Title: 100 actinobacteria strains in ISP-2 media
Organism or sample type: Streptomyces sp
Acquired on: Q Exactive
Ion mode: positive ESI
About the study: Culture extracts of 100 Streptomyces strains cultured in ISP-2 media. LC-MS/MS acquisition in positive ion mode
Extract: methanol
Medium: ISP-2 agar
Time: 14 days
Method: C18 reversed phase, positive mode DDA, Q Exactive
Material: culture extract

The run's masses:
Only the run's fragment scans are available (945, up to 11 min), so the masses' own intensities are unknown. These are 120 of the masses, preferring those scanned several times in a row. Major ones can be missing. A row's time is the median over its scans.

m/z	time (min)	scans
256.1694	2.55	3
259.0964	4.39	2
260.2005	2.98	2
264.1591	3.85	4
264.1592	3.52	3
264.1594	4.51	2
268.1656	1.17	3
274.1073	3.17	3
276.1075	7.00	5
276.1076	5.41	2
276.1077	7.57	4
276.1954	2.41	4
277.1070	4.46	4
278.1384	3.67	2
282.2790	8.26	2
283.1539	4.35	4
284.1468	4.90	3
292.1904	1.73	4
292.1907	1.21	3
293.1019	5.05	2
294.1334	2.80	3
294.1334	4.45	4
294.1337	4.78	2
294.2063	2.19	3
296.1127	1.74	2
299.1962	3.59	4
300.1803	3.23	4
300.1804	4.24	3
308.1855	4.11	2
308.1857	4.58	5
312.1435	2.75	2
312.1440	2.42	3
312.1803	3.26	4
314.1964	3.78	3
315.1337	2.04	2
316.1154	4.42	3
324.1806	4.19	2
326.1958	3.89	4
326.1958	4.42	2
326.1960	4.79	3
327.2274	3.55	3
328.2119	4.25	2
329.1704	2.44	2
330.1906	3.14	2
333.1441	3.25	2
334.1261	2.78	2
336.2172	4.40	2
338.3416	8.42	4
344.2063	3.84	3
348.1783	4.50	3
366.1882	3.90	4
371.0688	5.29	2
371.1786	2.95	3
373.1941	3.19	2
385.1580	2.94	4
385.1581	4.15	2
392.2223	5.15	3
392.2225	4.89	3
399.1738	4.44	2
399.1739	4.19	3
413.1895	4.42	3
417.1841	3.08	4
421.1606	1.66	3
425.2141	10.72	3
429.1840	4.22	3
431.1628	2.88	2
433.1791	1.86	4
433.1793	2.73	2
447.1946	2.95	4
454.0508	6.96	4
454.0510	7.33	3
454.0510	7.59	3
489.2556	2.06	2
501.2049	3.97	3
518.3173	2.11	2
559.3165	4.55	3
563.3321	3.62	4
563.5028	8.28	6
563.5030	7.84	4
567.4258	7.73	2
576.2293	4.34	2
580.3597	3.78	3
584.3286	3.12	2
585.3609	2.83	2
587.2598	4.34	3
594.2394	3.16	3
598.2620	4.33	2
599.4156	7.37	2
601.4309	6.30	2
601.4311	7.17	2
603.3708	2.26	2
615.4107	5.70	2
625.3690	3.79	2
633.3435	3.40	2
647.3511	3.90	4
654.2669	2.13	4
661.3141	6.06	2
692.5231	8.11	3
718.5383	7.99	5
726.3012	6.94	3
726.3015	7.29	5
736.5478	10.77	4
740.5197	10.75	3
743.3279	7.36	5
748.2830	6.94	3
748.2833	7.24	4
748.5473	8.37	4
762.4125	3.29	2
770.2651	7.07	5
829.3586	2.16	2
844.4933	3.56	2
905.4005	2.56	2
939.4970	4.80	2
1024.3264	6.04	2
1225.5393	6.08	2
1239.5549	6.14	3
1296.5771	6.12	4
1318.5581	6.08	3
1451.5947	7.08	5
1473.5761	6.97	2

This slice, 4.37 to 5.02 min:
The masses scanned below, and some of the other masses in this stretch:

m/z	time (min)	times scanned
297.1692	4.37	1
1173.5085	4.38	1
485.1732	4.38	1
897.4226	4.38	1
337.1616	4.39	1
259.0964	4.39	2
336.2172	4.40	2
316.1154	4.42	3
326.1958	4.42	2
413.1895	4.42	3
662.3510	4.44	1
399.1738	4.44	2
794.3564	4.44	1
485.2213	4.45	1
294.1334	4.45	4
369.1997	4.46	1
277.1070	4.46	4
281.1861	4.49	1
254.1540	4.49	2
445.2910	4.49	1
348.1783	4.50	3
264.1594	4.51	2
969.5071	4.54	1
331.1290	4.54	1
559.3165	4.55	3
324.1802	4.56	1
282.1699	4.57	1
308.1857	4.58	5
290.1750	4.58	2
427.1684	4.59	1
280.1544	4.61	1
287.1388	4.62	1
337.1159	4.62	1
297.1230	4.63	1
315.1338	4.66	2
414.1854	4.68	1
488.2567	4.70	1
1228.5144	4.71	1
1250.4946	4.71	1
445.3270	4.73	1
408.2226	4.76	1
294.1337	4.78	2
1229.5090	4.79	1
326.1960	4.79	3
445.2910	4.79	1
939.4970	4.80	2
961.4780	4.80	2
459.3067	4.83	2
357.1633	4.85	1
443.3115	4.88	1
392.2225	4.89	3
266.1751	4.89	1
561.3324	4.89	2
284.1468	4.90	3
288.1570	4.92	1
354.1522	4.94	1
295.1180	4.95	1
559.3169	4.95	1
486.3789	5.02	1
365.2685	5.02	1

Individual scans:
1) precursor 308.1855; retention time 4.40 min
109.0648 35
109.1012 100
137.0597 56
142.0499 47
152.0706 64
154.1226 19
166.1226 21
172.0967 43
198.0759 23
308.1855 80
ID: Ion formula C17H26NO4+; adduct and structure open. Estimated probability 1.00.
Annotated peaks:
  109.0648: C7H9O+
  109.1012: C8H13+
  137.0597: C8H9O2+
  142.0499: C6H8NO3+
  152.0706: C8H10NO2+
  154.1226: C9H16NO+
  166.1226: C10H16NO+
  172.0967: C8H14NO3+
  198.0759: C9H12NO4+
  308.1855: C17H26NO4+ precursor

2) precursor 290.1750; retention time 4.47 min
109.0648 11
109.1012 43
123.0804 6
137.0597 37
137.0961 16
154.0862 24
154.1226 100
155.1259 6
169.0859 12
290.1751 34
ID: Ion formula C17H24NO3+; adduct and structure open. Estimated probability 0.99.
Annotated peaks:
  109.0648: C7H9O+
  109.1012: C8H13+
  123.0804: C8H11O+
  137.0597: C8H9O2+
  137.0961: C9H13O+
  154.0862: C8H12NO2+
  154.1226: C9H16NO+
  169.0859: C9H13O3+
  290.1751: C17H24NO3+ precursor

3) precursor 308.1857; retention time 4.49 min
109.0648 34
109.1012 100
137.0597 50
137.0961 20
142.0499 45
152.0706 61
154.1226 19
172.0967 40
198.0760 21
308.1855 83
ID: Ion formula C17H26NO4+; adduct and structure open. Estimated probability 1.00.
Annotated peaks:
  109.0648: C7H9O+
  109.1012: C8H13+
  137.0597: C8H9O2+
  137.0961: C9H13O+
  142.0499: C6H8NO3+
  152.0706: C8H10NO2+
  154.1226: C9H16NO+
  172.0967: C8H14NO3+
  198.0760: C9H12NO4+
  308.1855: C17H26NO4+ precursor

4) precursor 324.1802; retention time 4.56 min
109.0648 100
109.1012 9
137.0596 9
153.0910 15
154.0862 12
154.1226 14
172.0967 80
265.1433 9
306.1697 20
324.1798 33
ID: Ion C17H26NO5+, likely [M+H]+ of C17H25NO5; structure open. Estimated probability 0.88.
Annotated peaks:
  109.0648: C7H9O+
  109.1012: C8H13+
  137.0596: C8H9O2+
  153.0910: C9H13O2+
  154.0862: C8H12NO2+
  154.1226: C9H16NO+
  172.0967: C8H14NO3+
  265.1433: C15H21O4+ (C2H5NO lost)
  306.1697: C17H24NO4+ (H2O lost)
  324.1798: C17H26NO5+ precursor

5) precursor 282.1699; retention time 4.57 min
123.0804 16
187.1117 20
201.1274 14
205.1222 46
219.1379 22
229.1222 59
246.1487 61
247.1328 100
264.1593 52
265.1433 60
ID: [M+H]+, C15H23NO4, CC1CC(C)C(=O)C(C(O)CC2CC(=O)NC(=O)C2)C1, Cycloheximide [level 2].
Annotated peaks:
  123.0804: C8H11O+
  187.1117: C13H15O+
  201.1274: C14H17O+
  205.1222: C13H17O2+ (C2H7NO2 lost)
  219.1379: C14H19O2+ (CH5NO2 lost)
  229.1222: C15H17O2+ (2 H2O + NH3 lost)
  246.1487: C15H20NO2+ (2 H2O lost)
  247.1328: C15H19O3+ (H2O + NH3 lost)
  264.1593: C15H22NO3+ (H2O lost)
  265.1433: C15H21O4+ (NH3 lost)

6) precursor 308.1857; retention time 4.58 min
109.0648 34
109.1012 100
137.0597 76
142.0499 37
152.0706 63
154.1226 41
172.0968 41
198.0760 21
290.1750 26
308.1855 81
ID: Ion formula C17H26NO4+; adduct and structure open. Estimated probability 1.00.
Ranked candidates for C17H27NO5 [M+H-H2O]+:
  Alpiniamide C, CCC=C(C)C(O)C(C)C(=O)NCC(=O)C(C)=CC(C)C(=O)O: 0.11
  none of these: 0.89
Annotated peaks:
  109.0648: C7H9O+
  109.1012: C8H13+
  137.0597: C8H9O2+
  142.0499: C6H8NO3+
  152.0706: C8H10NO2+
  154.1226: C9H16NO+
  172.0968: C8H14NO3+
  198.0760: C9H12NO4+
  290.1750: C17H24NO3+ (H2O lost)
  308.1855: C17H26NO4+ precursor

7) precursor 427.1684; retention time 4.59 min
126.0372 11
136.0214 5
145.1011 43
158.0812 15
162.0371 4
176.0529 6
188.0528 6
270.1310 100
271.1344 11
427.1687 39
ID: Formula candidates: C23H27N2O4S+ 0.60. The first would be C23H26N2O4S as [M+H]+. Under C23H27N2O4S+: peaks explained: 270.1310 C17H20NS+, 188.0528 C11H10NS+, 176.0529 C10H10NS+, 162.0371 C9H8NS+, 158.0812 C7H12NO3+, 145.1011 C11H13+, 136.0214 C7H6NS+, 126.0372 C6H8NS+.

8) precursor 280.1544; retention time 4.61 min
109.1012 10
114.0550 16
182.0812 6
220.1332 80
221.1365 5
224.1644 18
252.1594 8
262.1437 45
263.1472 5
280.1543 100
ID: Ion formula C15H22NO4+; adduct and structure open. Estimated probability 0.99.
Annotated peaks:
  109.1012: C8H13+
  114.0550: C5H8NO2+
  182.0812: C9H12NO3+ (C6H10O lost)
  220.1332: C13H18NO2+ (C2H4O2 lost)
  224.1644: C13H22NO2+ (C2O2 lost)
  252.1594: C14H22NO3+ (CO lost)
  262.1437: C15H20NO3+ (H2O lost)
  280.1543: C15H22NO4+ precursor

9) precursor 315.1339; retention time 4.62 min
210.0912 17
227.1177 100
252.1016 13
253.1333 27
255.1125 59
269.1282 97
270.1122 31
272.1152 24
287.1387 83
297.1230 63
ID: Ion C17H19N2O4+, likely [M+H]+ of C17H18N2O4; structure open. Estimated probability 0.96.
Ranked candidates for C17H18N2O4 [M+H]+:
  C=CC1=C(C)C(=O)NC1=Cc1[nH]c(C=O)c(CCC(=O)O)c1C: 0.18
  C=CC1=C(C)C(=Cc2[nH]c(C=O)c(CCC(=O)O)c2C)NC1=O: 0.09
  none of these: 0.73
Annotated peaks:
  210.0912: C14H12NO+
  227.1177: C14H15N2O+ (C3H4O3 lost)
  252.1016: C16H14NO2+ (CH5NO2 lost)
  253.1333: C16H17N2O+ (CH2O3 lost)
  255.1125: C15H15N2O2+ (C2H4O2 lost)
  269.1282: C16H17N2O2+ (CH2O2 lost)
  270.1122: C16H16NO3+ (CH3NO lost)
  272.1152: C15H16N2O3+•
  287.1387: C16H19N2O3+ (CO lost)
  297.1230: C17H17N2O3+ (H2O lost)

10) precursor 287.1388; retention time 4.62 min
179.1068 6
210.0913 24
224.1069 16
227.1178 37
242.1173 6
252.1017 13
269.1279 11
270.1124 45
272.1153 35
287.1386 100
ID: Ion formula C16H19N2O3+; adduct and structure open. Possibly formed in the source. Estimated probability 1.00.
Annotated peaks:
  179.1068: C11H15O2+
  210.0913: C14H12NO+ (C2H7NO2 lost)
  224.1069: C15H14NO+ (CH5NO2 lost)
  227.1178: C14H15N2O+ (C2H4O2 lost)
  242.1173: C15H16NO2+ (CH3NO lost)
  252.1017: C16H14NO2+ (H2O + NH3 lost)
  269.1279: C16H17N2O2+ (H2O lost)
  270.1124: C16H16NO3+ (NH3 lost)
  272.1153: C15H16N2O3+•
  287.1386: C16H19N2O3+ precursor

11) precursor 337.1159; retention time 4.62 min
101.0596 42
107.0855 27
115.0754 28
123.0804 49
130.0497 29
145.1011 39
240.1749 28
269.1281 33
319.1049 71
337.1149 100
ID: Elutes with scan 9, and the two masses fit one molecule, C17H18N2O4, as [M+H]+ there and [M+Na]+ here. That would make the ion C17H18N2NaO4+.
Annotated peaks:
  101.0596: C5H9O2+
  107.0855: C8H11+
  115.0754: C6H11O2+
  123.0804: C8H11O+
  130.0497: C5H8NO3+
  145.1011: C11H13+
  269.1281: C16H17N2O2+ (CHNaO2 lost)
  319.1049: C17H16N2NaO3+ (H2O lost)
  337.1149: C17H18N2NaO4+ precursor

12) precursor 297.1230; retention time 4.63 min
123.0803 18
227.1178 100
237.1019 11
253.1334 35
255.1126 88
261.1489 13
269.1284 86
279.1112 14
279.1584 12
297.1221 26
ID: Comes out with scan 9, and the two masses fit one molecule, C17H18N2O4, as [M+H]+ there and [M+H-H2O]+ here. That would make the ion C17H17N2O3+.
Annotated peaks:
  123.0803: C8H11O+
  227.1178: C14H15N2O+ (C3H2O2 lost)
  237.1019: C15H13N2O+ (C2H4O2 lost)
  253.1334: C16H17N2O+ (CO2 lost)
  255.1126: C15H15N2O2+ (C2H2O lost)
  269.1284: C16H17N2O2+ (CO lost)
  279.1112: C17H15N2O2+ (H2O lost)
  297.1221: C17H17N2O3+ precursor

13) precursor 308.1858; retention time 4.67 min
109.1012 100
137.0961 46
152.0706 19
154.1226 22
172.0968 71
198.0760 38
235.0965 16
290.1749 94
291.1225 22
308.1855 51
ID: Ion formula C17H26NO4+; adduct and structure open. Estimated probability 1.00.
Annotated peaks:
  109.1012: C8H13+
  137.0961: C9H13O+
  152.0706: C8H10NO2+
  154.1226: C9H16NO+
  172.0968: C8H14NO3+
  198.0760: C9H12NO4+
  235.0965: C13H15O4+ (C4H11N lost)
  290.1749: C17H24NO3+ (H2O lost)
  308.1855: C17H26NO4+ precursor

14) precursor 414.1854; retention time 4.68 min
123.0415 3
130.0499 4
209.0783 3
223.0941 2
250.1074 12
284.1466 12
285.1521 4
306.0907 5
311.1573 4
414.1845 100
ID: Fragments with one fitting formula: 130.0499 C5H8NO3+.

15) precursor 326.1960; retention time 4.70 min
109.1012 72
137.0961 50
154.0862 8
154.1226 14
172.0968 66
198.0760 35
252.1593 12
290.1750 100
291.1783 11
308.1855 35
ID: Ion formula C17H28NO5+; adduct and structure open. Estimated probability 1.00.
Annotated peaks:
  109.1012: C8H13+
  137.0961: C9H13O+
  154.0862: C8H12NO2+
  154.1226: C9H16NO+
  172.0968: C8H14NO3+
  198.0760: C9H12NO4+
  252.1593: C14H22NO3+ (C3H6O2 lost)
  290.1750: C17H24NO3+ (2 H2O lost)
  308.1855: C17H26NO4+ (H2O lost)

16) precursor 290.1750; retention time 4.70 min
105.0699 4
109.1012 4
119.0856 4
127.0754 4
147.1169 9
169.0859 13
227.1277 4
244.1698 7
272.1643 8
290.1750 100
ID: Ion formula C17H24NO3+; adduct and structure open. Estimated probability 0.99.
Annotated peaks:
  105.0699: C8H9+
  109.1012: C8H13+
  119.0856: C9H11+
  127.0754: C7H11O2+
  147.1169: C11H15+
  169.0859: C9H13O3+
  244.1698: C16H22NO+ (CH2O2 lost)
  272.1643: C17H22NO2+ (H2O lost)
  290.1750: C17H24NO3+ precursor

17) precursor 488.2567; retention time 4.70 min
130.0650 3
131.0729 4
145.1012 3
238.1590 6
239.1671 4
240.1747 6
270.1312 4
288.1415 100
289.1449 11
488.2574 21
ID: Formula candidates: C26H38N3O4S+ 0.10.

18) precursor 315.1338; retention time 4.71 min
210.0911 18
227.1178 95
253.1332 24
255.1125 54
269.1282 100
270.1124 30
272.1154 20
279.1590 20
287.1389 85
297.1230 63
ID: Ion C17H19N2O4+, likely [M+H]+ of C17H18N2O4; structure open. Estimated probability 0.93.
Ranked candidates for C17H18N2O4 [M+H]+:
  C=CC1=C(C)C(=O)NC1=Cc1[nH]c(C=O)c(CCC(=O)O)c1C: 0.18
  C=CC1=C(C)C(=Cc2[nH]c(C=O)c(CCC(=O)O)c2C)NC1=O: 0.09
  none of these: 0.73
Annotated peaks:
  210.0911: C14H12NO+
  227.1178: C14H15N2O+ (C3H4O3 lost)
  253.1332: C16H17N2O+ (CH2O3 lost)
  255.1125: C15H15N2O2+ (C2H4O2 lost)
  269.1282: C16H17N2O2+ (CH2O2 lost)
  270.1124: C16H16NO3+ (CH3NO lost)
  272.1154: C15H16N2O3+•
  287.1389: C16H19N2O3+ (CO lost)
  297.1230: C17H17N2O3+ (H2O lost)

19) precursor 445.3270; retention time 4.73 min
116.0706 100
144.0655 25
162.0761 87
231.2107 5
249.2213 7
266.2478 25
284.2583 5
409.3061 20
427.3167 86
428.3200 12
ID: Ion formula probably C23H45N2O6+. Estimated probability 0.83.
Annotated peaks:
  116.0706: C5H10NO2+
  144.0655: C6H10NO3+
  162.0761: C6H12NO4+
  231.2107: C17H27+
  249.2213: C17H29O+
  266.2478: C17H32NO+
  284.2583: C17H34NO2+
  409.3061: C23H41N2O4+ (2 H2O lost)
  427.3167: C23H43N2O5+ (H2O lost)

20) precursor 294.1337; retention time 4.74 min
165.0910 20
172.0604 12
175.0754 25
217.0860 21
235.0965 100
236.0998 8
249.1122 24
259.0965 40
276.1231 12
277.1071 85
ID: Ion formula C15H20NO5+; adduct and structure open. Estimated probability 1.00.
Annotated peaks:
  165.0910: C10H13O2+
  172.0604: C7H10NO4+
  175.0754: C11H11O2+
  217.0860: C13H13O3+ (C2H7NO2 lost)
  235.0965: C13H15O4+ (C2H5NO lost)
  249.1122: C14H17O4+ (CH3NO lost)
  259.0965: C15H15O4+ (H2O + NH3 lost)
  276.1231: C15H18NO4+ (H2O lost)
  277.1071: C15H17O5+ (NH3 lost)

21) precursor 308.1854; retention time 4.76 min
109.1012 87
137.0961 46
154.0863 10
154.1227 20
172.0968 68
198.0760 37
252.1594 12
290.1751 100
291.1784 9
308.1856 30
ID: Ion formula C17H26NO4+; adduct and structure open. Estimated probability 1.00.
Annotated peaks:
  109.1012: C8H13+
  137.0961: C9H13O+
  154.0863: C8H12NO2+
  154.1227: C9H16NO+
  172.0968: C8H14NO3+
  198.0760: C9H12NO4+
  252.1594: C14H22NO3+ (C3H4O lost)
  290.1751: C17H24NO3+ (H2O lost)
  308.1856: C17H26NO4+ precursor

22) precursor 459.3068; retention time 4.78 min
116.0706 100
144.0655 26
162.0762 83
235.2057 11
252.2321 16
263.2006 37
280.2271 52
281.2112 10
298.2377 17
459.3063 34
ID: Ion C23H43N2O7+, likely [M+H]+ of C23H42N2O7; structure open. Estimated probability 0.97.
Annotated peaks:
  116.0706: C5H10NO2+
  144.0655: C6H10NO3+
  162.0762: C6H12NO4+
  235.2057: C16H27O+
  252.2321: C16H30NO+
  263.2006: C17H27O2+
  280.2271: C17H30NO2+
  281.2112: C17H29O3+
  298.2377: C17H32NO3+
  459.3063: C23H43N2O7+ precursor

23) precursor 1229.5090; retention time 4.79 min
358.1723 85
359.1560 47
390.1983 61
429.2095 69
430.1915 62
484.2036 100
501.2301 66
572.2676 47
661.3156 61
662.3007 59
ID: No confident match or formula.

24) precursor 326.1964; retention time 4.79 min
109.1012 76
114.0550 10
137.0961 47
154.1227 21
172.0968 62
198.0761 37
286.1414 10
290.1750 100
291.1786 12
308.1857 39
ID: Ion formula C17H28NO5+; adduct and structure open. Estimated probability 1.00.
Annotated peaks:
  109.1012: C8H13+
  114.0550: C5H8NO2+
  137.0961: C9H13O+
  154.1227: C9H16NO+
  172.0968: C8H14NO3+
  198.0761: C9H12NO4+
  290.1750: C17H24NO3+ (2 H2O lost)
  308.1857: C17H26NO4+ (H2O lost)

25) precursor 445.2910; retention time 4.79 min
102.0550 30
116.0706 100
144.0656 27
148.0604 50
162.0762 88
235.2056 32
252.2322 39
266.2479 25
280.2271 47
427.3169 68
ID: Fragments with one fitting formula: 144.0656 C6H10NO3+, 116.0706 C5H10NO2+, 102.0550 C4H8NO2+.

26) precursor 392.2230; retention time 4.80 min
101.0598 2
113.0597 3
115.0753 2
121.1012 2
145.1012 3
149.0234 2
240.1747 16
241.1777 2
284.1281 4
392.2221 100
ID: Ion formula probably C25H30NO3+. Estimated probability 0.64.
Annotated peaks:
  101.0598: C5H9O2+
  113.0597: C6H9O2+
  115.0753: C6H11O2+
  121.1012: C9H13+
  145.1012: C11H13+
  149.0234: C8H5O3+
  240.1747: C17H22N+
  284.1281: C17H18NO3+
  392.2221: C25H30NO3+ precursor

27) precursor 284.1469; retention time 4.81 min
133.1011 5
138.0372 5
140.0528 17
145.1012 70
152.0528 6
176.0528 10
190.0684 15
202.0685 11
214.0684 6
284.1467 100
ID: Ion formula probably C18H22NS+. Estimated probability 0.65.
Annotated peaks:
  133.1011: C10H13+
  138.0372: C7H8NS+
  140.0528: C7H10NS+
  145.1012: C11H13+
  152.0528: C8H10NS+
  176.0528: C10H10NS+
  190.0684: C11H12NS+ (C7H10 lost)
  202.0685: C12H12NS+ (C6H10 lost)
  214.0684: C13H12NS+ (C5H10 lost)
  284.1467: C18H22NS+ precursor

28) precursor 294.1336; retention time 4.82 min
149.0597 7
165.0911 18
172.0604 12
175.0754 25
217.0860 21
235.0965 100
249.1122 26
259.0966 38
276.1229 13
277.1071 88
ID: Ion formula C15H20NO5+; adduct and structure open. Estimated probability 1.00.
Annotated peaks:
  149.0597: C9H9O2+
  165.0911: C10H13O2+
  172.0604: C7H10NO4+
  175.0754: C11H11O2+
  217.0860: C13H13O3+ (C2H7NO2 lost)
  235.0965: C13H15O4+ (C2H5NO lost)
  249.1122: C14H17O4+ (CH3NO lost)
  259.0966: C15H15O4+ (H2O + NH3 lost)
  276.1229: C15H18NO4+ (H2O lost)
  277.1071: C15H17O5+ (NH3 lost)

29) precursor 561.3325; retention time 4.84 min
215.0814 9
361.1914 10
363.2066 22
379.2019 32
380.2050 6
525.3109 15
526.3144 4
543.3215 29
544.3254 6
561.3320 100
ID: Ion formula probably C34H45N2O5+. Estimated probability 0.65.
Annotated peaks:
  215.0814: C12H11N2O2+
  361.1914: C23H25N2O2+
  363.2066: C23H27N2O2+
  379.2019: C23H27N2O3+
  525.3109: C34H41N2O3+ (2 H2O lost)
  543.3215: C34H43N2O4+ (H2O lost)
  561.3320: C34H45N2O5+ precursor

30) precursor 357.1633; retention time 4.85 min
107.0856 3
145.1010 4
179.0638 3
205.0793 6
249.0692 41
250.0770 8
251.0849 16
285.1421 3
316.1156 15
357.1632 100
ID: Ion formula probably C20H25N2O2S+. Estimated probability 0.58.
Annotated peaks:
  107.0856: C8H11+
  145.1010: C11H13+
  179.0638: C9H11N2S+
  205.0793: C11H13N2S+
  249.0692: C12H13N2O2S+
  250.0770: C12H14N2O2S+•
  251.0849: C12H15N2O2S+
  285.1421: C17H21N2S+ (C3H4O2 lost)
  357.1632: C20H25N2O2S+ precursor

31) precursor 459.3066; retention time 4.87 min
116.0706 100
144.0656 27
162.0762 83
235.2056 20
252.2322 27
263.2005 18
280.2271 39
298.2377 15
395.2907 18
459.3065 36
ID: Ion C23H43N2O7+, likely [M+H]+ of C23H42N2O7; structure open. Estimated probability 0.97.
Annotated peaks:
  116.0706: C5H10NO2+
  144.0656: C6H10NO3+
  162.0762: C6H12NO4+
  235.2056: C16H27O+
  252.2322: C16H30NO+
  263.2005: C17H27O2+
  280.2271: C17H30NO2+
  298.2377: C17H32NO3+
  395.2907: C22H39N2O4+ (CH2O2 + H2O lost)
  459.3065: C23H43N2O7+ precursor

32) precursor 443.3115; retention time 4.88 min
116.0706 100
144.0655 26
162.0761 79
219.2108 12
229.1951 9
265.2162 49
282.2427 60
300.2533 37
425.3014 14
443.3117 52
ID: Ion formula probably C23H43N2O6+. Estimated probability 0.84.
Annotated peaks:
  116.0706: C5H10NO2+
  144.0655: C6H10NO3+
  162.0761: C6H12NO4+
  219.2108: C16H27+
  229.1951: C17H25+
  265.2162: C17H29O2+
  282.2427: C17H32NO2+
  300.2533: C17H34NO3+
  425.3014: C23H41N2O5+ (H2O lost)
  443.3117: C23H43N2O6+ precursor

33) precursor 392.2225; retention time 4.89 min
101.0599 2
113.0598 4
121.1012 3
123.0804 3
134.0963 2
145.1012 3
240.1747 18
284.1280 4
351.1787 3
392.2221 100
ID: Ion formula probably C25H30NO3+. Estimated probability 0.64.
Annotated peaks:
  101.0599: C5H9O2+
  113.0598: C6H9O2+
  121.1012: C9H13+
  123.0804: C8H11O+
  134.0963: C9H12N+
  145.1012: C11H13+
  240.1747: C17H22N+
  284.1280: C17H18NO3+
  392.2221: C25H30NO3+ precursor

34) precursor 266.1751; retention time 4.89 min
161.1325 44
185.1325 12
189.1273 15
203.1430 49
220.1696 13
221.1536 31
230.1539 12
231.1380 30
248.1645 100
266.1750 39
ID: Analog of Cycloheximide (CC1CC(C)C(=O)C(C(O)CC2CC(=O)NC(=O)C2)C1); mass difference -15.9949, -O. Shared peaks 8, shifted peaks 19. That gives C15H23NO3 ([M+H]+). The link is tentative.
Annotated peaks:
  161.1325: C12H17+
  185.1325: C14H17+
  189.1273: C13H17O+ (C2H7NO2 lost)
  203.1430: C14H19O+ (CH5NO2 lost)
  220.1696: C14H22NO+ (CH2O2 lost)
  221.1536: C14H21O2+ (CH3NO lost)
  230.1539: C15H20NO+ (2 H2O lost)
  231.1380: C15H19O2+ (H2O + NH3 lost)
  248.1645: C15H22NO2+ (H2O lost)
  266.1750: C15H24NO3+ precursor

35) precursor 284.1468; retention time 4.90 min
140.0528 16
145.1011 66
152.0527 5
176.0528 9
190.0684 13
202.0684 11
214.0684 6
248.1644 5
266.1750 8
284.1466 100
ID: Ion formula probably C18H22NS+. Estimated probability 0.65.
Annotated peaks:
  140.0528: C7H10NS+
  145.1011: C11H13+
  152.0527: C8H10NS+
  176.0528: C10H10NS+
  190.0684: C11H12NS+ (C7H10 lost)
  202.0684: C12H12NS+ (C6H10 lost)
  214.0684: C13H12NS+ (C5H10 lost)
  284.1466: C18H22NS+ precursor

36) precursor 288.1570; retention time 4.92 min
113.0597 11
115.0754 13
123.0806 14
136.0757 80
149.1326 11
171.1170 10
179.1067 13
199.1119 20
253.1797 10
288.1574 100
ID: Comes out with scan 34, and the two masses fit one molecule, C15H23NO3, as [M+H]+ there and [M+Na]+ here. That would make the ion C15H23NNaO3+.
Annotated peaks:
  113.0597: C6H9O2+
  115.0754: C6H11O2+
  123.0806: C8H11O+
  136.0757: C8H10NO+
  149.1326: C11H17+
  171.1170: C13H15+
  179.1067: C11H15O2+
  199.1119: C14H15O+
  288.1574: C15H23NNaO3+ precursor

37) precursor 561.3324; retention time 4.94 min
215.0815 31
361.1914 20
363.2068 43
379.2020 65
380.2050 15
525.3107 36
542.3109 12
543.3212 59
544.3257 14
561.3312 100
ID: Ion formula probably C34H45N2O5+. Estimated probability 0.65.
Annotated peaks:
  215.0815: C12H11N2O2+
  361.1914: C23H25N2O2+
  363.2068: C23H27N2O2+
  379.2020: C23H27N2O3+
  525.3107: C34H41N2O3+ (2 H2O lost)
  542.3109: C34H42N2O4+•
  543.3212: C34H43N2O4+ (H2O lost)
  561.3312: C34H45N2O5+ precursor

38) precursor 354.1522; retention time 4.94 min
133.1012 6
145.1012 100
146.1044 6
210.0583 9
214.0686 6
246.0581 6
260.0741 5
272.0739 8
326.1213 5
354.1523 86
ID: Ion formula probably C21H24NO2S+. Estimated probability 0.84.
Annotated peaks:
  133.1012: C10H13+
  145.1012: C11H13+
  210.0583: C10H12NO2S+
  214.0686: C13H12NS+
  246.0581: C13H12NO2S+
  260.0741: C14H14NO2S+ (C7H10 lost)
  272.0739: C15H14NO2S+ (C6H10 lost)
  326.1213: C19H20NO2S+ (C2H4 lost)
  354.1523: C21H24NO2S+ precursor

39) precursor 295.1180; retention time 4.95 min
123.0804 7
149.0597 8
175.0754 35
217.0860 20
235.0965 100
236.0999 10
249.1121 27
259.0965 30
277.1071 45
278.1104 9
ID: Ion C15H19O6+, likely [M+H]+ of C15H18O6; structure open. Estimated probability 0.92.
Ranked candidates for C15H18O6 [M+H]+:
  2,2,3,3,4-pentaacetylcyclopentan-1-one, CC(=O)C1CC(=O)C(C(C)=O)(C(C)=O)C1(C(C)=O)C(C)=O: 0.09
  Cc1cc(C)c(O)c(C(=O)CC(CC(=O)O)CC(=O)O)c1 (in silico): 0.08
  none of these: 0.83
Annotated peaks:
  123.0804: C8H11O+
  149.0597: C9H9O2+
  175.0754: C11H11O2+
  217.0860: C13H13O3+ (C2H6O3 lost)
  235.0965: C13H15O4+ (C2H4O2 lost)
  249.1121: C14H17O4+ (CH2O2 lost)
  259.0965: C15H15O4+ (2 H2O lost)
  277.1071: C15H17O5+ (H2O lost)

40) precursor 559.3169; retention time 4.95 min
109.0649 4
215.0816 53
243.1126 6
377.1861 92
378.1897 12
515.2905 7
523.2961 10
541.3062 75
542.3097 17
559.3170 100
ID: Ion formula probably C34H43N2O5+. Estimated probability 0.60.
Annotated peaks:
  109.0649: C7H9O+
  215.0816: C12H11N2O2+
  243.1126: C14H15N2O2+
  377.1861: C23H25N2O3+
  515.2905: C32H39N2O4+ (C2H4O lost)
  523.2961: C34H39N2O3+ (2 H2O lost)
  541.3062: C34H41N2O4+ (H2O lost)
  559.3170: C34H43N2O5+ precursor

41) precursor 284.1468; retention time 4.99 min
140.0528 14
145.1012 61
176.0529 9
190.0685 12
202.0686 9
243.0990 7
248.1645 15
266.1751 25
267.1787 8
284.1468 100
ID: Ion formula probably C18H22NS+. Estimated probability 0.65.
Annotated peaks:
  140.0528: C7H10NS+
  145.1012: C11H13+
  176.0529: C10H10NS+
  190.0685: C11H12NS+ (C7H10 lost)
  202.0686: C12H12NS+ (C6H10 lost)
  284.1468: C18H22NS+ precursor

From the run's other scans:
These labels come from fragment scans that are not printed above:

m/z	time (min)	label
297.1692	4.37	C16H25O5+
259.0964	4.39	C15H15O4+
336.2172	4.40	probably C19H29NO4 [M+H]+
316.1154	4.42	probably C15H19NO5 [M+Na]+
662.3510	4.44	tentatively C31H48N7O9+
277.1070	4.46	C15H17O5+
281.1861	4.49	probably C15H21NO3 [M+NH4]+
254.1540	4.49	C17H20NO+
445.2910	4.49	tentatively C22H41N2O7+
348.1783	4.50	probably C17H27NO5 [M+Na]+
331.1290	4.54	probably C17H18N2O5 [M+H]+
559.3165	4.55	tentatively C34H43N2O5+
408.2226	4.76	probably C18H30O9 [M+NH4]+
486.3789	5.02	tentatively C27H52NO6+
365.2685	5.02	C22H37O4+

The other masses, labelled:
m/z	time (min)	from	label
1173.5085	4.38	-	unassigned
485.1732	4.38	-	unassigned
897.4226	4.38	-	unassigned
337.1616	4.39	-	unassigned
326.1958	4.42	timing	probably [M+H]+ of the molecule that gives 348.1783 (C17H27NO5)
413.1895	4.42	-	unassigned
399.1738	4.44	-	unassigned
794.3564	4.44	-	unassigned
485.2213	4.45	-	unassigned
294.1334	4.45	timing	probably [M+H]+ of the molecule that gives 316.1154 (C15H19NO5)
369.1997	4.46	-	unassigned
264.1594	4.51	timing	probably [M+H]+ of the molecule that gives 281.1861 (C15H21NO3)
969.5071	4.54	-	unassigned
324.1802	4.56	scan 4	probably C17H25NO5 [M+H]+
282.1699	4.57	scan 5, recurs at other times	putatively Cycloheximide, C15H23NO4 [M+H]+ (perhaps background, or a peak's tail)
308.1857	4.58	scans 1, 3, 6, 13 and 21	C17H26NO4+
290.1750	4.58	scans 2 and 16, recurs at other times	C17H24NO3+ (perhaps background, or a peak's tail)
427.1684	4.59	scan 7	unassigned
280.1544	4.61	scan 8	C15H22NO4+
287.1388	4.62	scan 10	C16H19N2O3+
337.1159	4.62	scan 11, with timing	probably [M+Na]+ of the molecule that gives 315.1338 (C17H18N2O4)
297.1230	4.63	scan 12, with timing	probably [M+H-H2O]+ of the molecule that gives 315.1338 (C17H18N2O4)
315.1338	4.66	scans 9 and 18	probably C17H18N2O4 [M+H]+
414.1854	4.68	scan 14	unassigned
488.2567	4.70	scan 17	unassigned
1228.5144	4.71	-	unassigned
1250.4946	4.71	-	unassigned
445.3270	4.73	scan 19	tentatively C23H45N2O6+
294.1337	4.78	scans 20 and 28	C15H20NO5+
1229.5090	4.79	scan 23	unassigned
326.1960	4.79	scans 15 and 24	C17H28NO5+
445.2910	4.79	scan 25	unassigned
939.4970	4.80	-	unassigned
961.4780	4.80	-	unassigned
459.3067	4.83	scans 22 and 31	probably C23H42N2O7 [M+H]+
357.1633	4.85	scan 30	tentatively C20H25N2O2S+
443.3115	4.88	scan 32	tentatively C23H43N2O6+
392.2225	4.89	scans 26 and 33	tentatively C25H30NO3+
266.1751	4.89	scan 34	probably C15H23NO3 [M+H]+
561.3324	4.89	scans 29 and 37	tentatively C34H45N2O5+
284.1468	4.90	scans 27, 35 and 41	tentatively C18H22NS+
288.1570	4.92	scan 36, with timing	probably [M+Na]+ of the molecule that gives 266.1751 (C15H23NO3)
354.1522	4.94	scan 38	tentatively C21H24NO2S+
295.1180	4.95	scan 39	probably C15H18O6 [M+H]+
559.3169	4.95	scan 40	tentatively C34H43N2O5+

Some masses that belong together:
- At 4.42 min, 2 masses probably come from one molecule, C15H19NO5: 316.1154 [M+Na]+ and 294.1334 [M+H]+.
- At 4.49 min, 2 masses probably come from one molecule, C15H21NO3: 281.1861 [M+NH4]+ and 264.1594 [M+H]+.
- At 4.50 min, 2 masses probably come from one molecule, C17H27NO5: 348.1783 [M+Na]+ and 326.1958 [M+H]+.
- At 4.66 min, 3 masses probably come from one molecule, C17H18N2O4: 315.1338 [M+H]+, 337.1159 [M+Na]+ and 297.1230 [M+H-H2O]+.
- At 4.89 min, 2 masses probably come from one molecule, C15H23NO3: 266.1751 [M+H]+ and 288.1570 [M+Na]+.